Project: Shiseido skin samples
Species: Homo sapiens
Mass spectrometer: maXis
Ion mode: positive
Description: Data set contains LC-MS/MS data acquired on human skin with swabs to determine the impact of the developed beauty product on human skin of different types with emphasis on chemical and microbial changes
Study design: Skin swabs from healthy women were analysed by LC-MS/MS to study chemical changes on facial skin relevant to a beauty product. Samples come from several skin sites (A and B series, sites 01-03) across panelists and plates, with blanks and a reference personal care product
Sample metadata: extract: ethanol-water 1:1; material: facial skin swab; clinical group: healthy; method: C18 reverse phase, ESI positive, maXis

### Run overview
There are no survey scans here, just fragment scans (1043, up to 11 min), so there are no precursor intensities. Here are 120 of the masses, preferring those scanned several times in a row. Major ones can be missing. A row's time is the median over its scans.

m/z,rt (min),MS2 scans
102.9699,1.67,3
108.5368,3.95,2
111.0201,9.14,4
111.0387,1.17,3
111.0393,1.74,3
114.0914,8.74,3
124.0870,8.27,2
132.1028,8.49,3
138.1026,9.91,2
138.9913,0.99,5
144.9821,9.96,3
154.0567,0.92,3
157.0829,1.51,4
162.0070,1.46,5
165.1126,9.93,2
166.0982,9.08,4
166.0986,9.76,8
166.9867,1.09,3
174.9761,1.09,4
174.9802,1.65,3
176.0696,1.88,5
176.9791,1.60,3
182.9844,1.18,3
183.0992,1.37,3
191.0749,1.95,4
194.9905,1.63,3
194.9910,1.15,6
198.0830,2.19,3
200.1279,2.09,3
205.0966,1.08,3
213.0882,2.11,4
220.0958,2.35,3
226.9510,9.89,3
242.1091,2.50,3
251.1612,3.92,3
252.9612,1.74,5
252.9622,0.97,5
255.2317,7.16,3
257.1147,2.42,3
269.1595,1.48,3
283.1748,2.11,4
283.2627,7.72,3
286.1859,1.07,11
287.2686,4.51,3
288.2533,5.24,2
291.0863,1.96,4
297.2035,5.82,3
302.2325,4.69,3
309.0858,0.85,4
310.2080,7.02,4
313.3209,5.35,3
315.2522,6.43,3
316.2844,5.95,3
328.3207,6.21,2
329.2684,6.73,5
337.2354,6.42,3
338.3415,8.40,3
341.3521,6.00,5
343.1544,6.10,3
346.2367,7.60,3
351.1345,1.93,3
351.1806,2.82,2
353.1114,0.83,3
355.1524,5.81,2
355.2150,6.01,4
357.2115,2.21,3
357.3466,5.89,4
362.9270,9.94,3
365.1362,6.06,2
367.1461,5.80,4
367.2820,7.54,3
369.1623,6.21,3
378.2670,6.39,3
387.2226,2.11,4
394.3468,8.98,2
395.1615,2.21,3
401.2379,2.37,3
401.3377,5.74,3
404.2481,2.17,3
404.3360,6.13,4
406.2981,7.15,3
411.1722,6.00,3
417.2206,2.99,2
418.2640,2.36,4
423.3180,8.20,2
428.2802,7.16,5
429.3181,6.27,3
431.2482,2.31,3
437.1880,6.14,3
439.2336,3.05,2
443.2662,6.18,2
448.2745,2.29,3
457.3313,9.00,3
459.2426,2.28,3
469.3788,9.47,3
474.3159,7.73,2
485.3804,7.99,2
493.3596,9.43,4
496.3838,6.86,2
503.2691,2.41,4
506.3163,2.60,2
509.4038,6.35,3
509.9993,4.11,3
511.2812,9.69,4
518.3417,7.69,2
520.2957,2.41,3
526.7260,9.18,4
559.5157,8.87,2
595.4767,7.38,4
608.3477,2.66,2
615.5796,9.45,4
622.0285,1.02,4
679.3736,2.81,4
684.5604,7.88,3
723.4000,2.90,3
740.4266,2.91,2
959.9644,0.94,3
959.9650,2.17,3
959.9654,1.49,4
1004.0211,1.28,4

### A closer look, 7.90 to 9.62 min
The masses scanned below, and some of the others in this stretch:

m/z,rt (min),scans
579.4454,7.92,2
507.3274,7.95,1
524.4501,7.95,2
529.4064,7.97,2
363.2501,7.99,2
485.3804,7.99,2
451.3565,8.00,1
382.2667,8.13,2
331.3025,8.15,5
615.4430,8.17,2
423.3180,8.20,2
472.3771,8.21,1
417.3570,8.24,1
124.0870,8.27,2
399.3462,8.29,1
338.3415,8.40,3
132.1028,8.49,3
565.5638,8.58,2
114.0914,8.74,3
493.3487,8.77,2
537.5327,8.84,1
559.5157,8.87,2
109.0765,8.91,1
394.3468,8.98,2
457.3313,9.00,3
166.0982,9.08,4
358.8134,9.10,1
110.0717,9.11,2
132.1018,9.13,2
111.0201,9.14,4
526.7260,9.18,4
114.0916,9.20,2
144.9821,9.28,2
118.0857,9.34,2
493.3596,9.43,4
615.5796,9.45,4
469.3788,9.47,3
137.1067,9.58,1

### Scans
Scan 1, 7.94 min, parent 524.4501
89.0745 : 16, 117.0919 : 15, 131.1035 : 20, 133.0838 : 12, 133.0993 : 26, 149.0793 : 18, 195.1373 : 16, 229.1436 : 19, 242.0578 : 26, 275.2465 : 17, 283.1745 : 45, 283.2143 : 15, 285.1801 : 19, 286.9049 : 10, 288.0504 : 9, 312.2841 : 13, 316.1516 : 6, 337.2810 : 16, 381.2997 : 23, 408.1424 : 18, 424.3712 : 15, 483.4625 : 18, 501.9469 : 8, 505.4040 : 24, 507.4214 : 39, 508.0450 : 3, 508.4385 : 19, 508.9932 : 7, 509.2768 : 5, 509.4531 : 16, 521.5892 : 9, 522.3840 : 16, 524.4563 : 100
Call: The ion is C28H62NO7+. A better scan would help confirm this.

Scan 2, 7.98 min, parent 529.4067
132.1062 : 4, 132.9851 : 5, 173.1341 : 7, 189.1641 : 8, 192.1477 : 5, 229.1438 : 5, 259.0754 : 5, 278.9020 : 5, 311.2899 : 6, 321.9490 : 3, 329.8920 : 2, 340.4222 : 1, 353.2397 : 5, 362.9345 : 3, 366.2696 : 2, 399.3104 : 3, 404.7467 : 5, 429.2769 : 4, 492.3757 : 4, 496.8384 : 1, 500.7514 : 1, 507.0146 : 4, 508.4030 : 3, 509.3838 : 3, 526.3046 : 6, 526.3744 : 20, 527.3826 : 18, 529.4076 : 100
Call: Tentative composition C28H58NaO7+. Another ion of the same compound would help confirm this.

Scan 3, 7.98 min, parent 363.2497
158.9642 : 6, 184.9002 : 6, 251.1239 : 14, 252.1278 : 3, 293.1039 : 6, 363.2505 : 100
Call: Tentatively Bis(2-ethylhexyl), CCCCC(CC)COC(=O)C=CC(=O)OCC(CC)CCCC or a related isomer (C20H36O4, [M+Na]+).

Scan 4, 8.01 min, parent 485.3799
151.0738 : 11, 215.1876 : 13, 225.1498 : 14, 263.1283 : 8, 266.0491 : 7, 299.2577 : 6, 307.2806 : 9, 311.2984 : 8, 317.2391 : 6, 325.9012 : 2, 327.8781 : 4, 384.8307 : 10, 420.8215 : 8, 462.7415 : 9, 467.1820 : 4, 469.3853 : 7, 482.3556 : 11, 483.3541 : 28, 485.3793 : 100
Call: Tentative composition C26H54NaO6+. Another ion of the same compound would help confirm this.

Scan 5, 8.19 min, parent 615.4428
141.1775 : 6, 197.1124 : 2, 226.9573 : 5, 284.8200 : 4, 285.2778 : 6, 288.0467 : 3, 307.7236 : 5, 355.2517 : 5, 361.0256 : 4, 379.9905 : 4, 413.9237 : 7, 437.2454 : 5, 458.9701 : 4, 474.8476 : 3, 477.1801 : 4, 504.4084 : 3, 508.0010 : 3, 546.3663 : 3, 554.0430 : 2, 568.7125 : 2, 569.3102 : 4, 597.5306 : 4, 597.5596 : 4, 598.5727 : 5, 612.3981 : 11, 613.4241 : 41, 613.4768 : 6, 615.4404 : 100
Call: The ion is C32H64NaO9+. Another ion of the same compound would help confirm this.

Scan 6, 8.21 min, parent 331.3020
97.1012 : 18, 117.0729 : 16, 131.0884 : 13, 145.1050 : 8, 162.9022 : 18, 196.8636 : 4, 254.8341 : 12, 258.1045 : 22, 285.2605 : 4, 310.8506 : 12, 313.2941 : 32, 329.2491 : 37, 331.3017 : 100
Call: Losses from the precursor: H2O to 313.2941, C2H6O to 285.2605. Low-mass fragments fit 97.1012 C7H13+.

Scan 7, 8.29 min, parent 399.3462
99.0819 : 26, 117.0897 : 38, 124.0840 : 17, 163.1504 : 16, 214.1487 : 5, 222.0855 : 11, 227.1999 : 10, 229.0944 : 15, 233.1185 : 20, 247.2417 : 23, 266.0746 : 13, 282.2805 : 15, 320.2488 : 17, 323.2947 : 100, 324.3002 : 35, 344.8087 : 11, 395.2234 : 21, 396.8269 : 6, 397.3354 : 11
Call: The ion is C24H47O4+. Estimated probability 0.92. Class: Fatty Acyls.
Annotated peaks: m/z 323.2947 C21H39O2+ (C3H8O2 lost); m/z 227.1999 C14H27O2+; m/z 117.0897 C6H13O2+; m/z 99.0819 C6H11O+
Chance of each structure for C24H46O4 [M+H]+: 13% Dilauroyl peroxide, CCCCCCCCCCCC(=O)OOC(=O)CCCCCCCCCCC; 6% 1-(2-hydroxypropoxy)propan-2-yl (Z)-octadec-9-enoate, CCCCCCCCC=CCCCCCCCC(=O)OC(C)COCC(C)O; 4% 2-(2-methoxyethoxy)ethyl 8-(2-octylcyclopropyl)octanoate, CCCCCCCCC1CC1CCCCCCCC(=O)OCCOCCOC; 77% not listed

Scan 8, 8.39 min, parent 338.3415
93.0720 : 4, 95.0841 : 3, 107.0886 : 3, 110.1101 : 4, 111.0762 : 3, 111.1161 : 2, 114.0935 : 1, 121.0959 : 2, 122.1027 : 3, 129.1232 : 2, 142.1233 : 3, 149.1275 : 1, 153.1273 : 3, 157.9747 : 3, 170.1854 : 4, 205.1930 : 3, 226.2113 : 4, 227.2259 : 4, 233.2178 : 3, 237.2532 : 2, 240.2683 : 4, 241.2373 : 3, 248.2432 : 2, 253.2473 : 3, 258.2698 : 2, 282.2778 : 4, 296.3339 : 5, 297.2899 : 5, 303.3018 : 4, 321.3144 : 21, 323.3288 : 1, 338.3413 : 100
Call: Tentative composition C22H44NO+. Estimated probability 0.86.
Annotated peaks: m/z 338.3413 C22H44NO+ (precursor); m/z 321.3144 C22H41O+ (NH3 lost); m/z 303.3018 C22H39+ (H2O + NH3 lost); m/z 296.3339 C20H42N+ (C2H2O lost); m/z 282.2778 C18H36NO+ (C4H8 lost); m/z 240.2683 C16H34N+ (C6H10O lost); m/z 153.1273 C10H17O+; m/z 142.1233 C8H16NO+; m/z 111.1161 C8H15+; m/z 95.0841 C7H11+

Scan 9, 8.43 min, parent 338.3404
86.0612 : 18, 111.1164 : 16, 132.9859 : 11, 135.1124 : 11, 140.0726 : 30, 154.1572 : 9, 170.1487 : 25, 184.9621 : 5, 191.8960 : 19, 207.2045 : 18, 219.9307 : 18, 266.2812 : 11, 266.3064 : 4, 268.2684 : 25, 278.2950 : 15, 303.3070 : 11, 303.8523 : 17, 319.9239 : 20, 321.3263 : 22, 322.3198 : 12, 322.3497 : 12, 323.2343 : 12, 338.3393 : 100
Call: The ion is C22H44NO+. A better scan would help confirm this.

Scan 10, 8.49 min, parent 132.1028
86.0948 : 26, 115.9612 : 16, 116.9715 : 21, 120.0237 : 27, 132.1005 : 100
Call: Likely formula C6H13NO2 ([M+H]+, ion C6H14NO2+).

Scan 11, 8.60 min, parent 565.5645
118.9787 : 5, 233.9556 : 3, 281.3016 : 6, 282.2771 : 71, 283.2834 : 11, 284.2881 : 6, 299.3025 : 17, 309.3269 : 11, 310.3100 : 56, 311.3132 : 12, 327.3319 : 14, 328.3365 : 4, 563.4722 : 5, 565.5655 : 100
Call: [M+H]+ of C36H72N2O2; probably N-[2-(hexadecanoylamino)ethyl]octadecanamide, CCCCCCCCCCCCCCCCCC(=O)NCCNC(=O)CCCCCCCCCCCCCCC or a near isomer. Estimated probability 0.74. Class: Fatty Acyls. A better scan would help confirm this.
Annotated peaks: m/z 565.5655 C36H73N2O2+ (precursor); m/z 310.3100 C20H40NO+; m/z 309.3269 C20H41N2+; m/z 299.3025 C18H39N2O+; m/z 282.2771 C18H36NO+

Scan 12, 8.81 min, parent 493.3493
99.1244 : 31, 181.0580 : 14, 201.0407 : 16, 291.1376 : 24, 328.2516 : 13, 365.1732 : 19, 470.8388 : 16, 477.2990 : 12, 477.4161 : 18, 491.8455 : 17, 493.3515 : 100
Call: Tentative composition C27H50NaO6+. A better scan would help confirm this. Some main peaks are unassigned, so the spectrum may be mixed.

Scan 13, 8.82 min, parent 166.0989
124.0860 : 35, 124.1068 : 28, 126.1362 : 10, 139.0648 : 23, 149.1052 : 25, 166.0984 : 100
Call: Tentative composition C8H12N3O+. A better scan would help confirm this.

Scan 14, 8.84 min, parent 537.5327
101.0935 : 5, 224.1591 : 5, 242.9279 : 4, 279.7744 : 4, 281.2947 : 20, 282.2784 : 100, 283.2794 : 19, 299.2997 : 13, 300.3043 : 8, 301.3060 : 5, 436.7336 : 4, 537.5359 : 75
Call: Tentatively N-[2-(hexadecanoylamino)ethyl]hexadecanamide, CCCCCCCCCCCCCCCC(=O)NCCNC(=O)CCCCCCCCCCCCCCC or a related isomer (C34H68N2O2, [M+H]+). A better scan would help confirm this. Estimated probability 0.70.
Annotated peaks: m/z 537.5359 C34H69N2O2+ (precursor); m/z 282.2784 C18H36NO+; m/z 281.2947 C18H37N2+

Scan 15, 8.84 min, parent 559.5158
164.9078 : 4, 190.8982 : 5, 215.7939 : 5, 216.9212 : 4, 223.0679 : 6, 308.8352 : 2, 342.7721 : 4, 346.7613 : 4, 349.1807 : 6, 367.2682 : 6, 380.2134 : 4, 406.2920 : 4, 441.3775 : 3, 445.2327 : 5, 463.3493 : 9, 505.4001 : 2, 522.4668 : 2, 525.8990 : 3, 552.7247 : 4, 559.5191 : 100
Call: Appears at about the same time as scan 14, and together they fit one molecule, C34H68N2O2, as [M+H]+ there and [M+Na]+ here. That would make the ion C34H68N2NaO2+.

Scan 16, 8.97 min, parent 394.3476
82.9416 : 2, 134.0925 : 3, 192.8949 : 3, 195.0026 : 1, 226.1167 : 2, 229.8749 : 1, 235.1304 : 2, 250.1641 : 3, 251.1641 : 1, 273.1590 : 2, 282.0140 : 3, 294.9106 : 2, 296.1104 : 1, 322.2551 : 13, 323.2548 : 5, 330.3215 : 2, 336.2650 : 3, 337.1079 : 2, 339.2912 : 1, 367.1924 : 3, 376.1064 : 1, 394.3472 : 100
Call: Tentatively DODPA, CC(C)(C)CC(C)(C)c1ccc(Nc2ccc(C(C)(C)CC(C)(C)C)cc2)cc1 or a related isomer (C28H43N, [M+H]+).

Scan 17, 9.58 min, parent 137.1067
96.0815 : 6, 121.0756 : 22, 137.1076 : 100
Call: Likely formula C8H12N2 ([M+H]+, ion C8H13N2+). Estimated probability 0.92.
Annotated peaks: m/z 137.1076 C8H13N2+ (precursor); m/z 121.0756 C7H9N2+ (CH4 lost); m/z 96.0815 C6H10N+ (C2H3N lost)
Chance of each structure for C8H12N2 [M+H]+: 15% 2,3,5,6-Tetramethylpyrazine, Cc1nc(C)c(C)nc1C; 6% 5-methyl-2,4,6-trimethylidene-1,3-diazinane, C=C1NC(=C)C(C)C(=C)N1; 79% not listed

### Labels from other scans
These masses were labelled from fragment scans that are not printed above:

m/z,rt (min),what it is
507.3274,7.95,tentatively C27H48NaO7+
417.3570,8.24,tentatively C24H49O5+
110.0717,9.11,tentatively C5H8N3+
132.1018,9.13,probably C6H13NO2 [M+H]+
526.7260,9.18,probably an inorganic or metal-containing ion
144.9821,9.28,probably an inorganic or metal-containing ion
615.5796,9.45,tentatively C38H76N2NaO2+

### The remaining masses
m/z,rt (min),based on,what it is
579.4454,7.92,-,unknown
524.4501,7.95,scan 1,probably C28H62NO7+
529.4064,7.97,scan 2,tentatively C28H58NaO7+
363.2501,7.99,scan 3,"tentatively Bis(2-ethylhexyl) or an isomer, C20H36O4 [M+Na]+, usually a lab contaminant"
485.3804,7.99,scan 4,tentatively C26H54NaO6+
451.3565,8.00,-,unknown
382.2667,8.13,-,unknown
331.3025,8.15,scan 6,unknown
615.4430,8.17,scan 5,probably C32H64NaO9+
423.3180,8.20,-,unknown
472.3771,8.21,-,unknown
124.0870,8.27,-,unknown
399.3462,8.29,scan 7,C24H47O4+
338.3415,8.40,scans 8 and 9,tentatively C22H44NO+
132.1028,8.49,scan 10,probably C6H13NO2 [M+H]+
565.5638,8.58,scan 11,"likely N-[2-(hexadecanoylamino)ethyl]octadecanamide or an isomer, C36H72N2O2 [M+H]+, usually a lab contaminant"
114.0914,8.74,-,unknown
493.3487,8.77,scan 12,tentatively C27H50NaO6+ (the spectrum may be mixed)
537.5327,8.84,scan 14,"tentatively N-[2-(hexadecanoylamino)ethyl]hexadecanamide or an isomer, C34H68N2O2 [M+H]+, usually a lab contaminant"
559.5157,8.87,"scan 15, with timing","probably [M+Na]+ of the molecule that gives 537.5327 (tentatively N-[2-(hexadecanoylamino)ethyl]hexadecanamide or an isomer), usually a lab contaminant"
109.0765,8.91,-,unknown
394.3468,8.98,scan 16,"tentatively DODPA or an isomer, C28H43N [M+H]+, usually a lab contaminant"
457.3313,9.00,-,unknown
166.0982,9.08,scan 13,tentatively C8H12N3O+
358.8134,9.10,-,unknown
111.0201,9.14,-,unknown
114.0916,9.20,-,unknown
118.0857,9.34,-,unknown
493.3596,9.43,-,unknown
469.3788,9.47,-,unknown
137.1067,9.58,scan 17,probably C8H12N2 [M+H]+

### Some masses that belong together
- At 8.84 min, 2 masses probably come from one molecule, tentatively N-[2-(hexadecanoylamino)ethyl]hexadecanamide or an isomer (C34H68N2O2), usually a lab contaminant: 537.5327 [M+H]+ and 559.5157 [M+Na]+.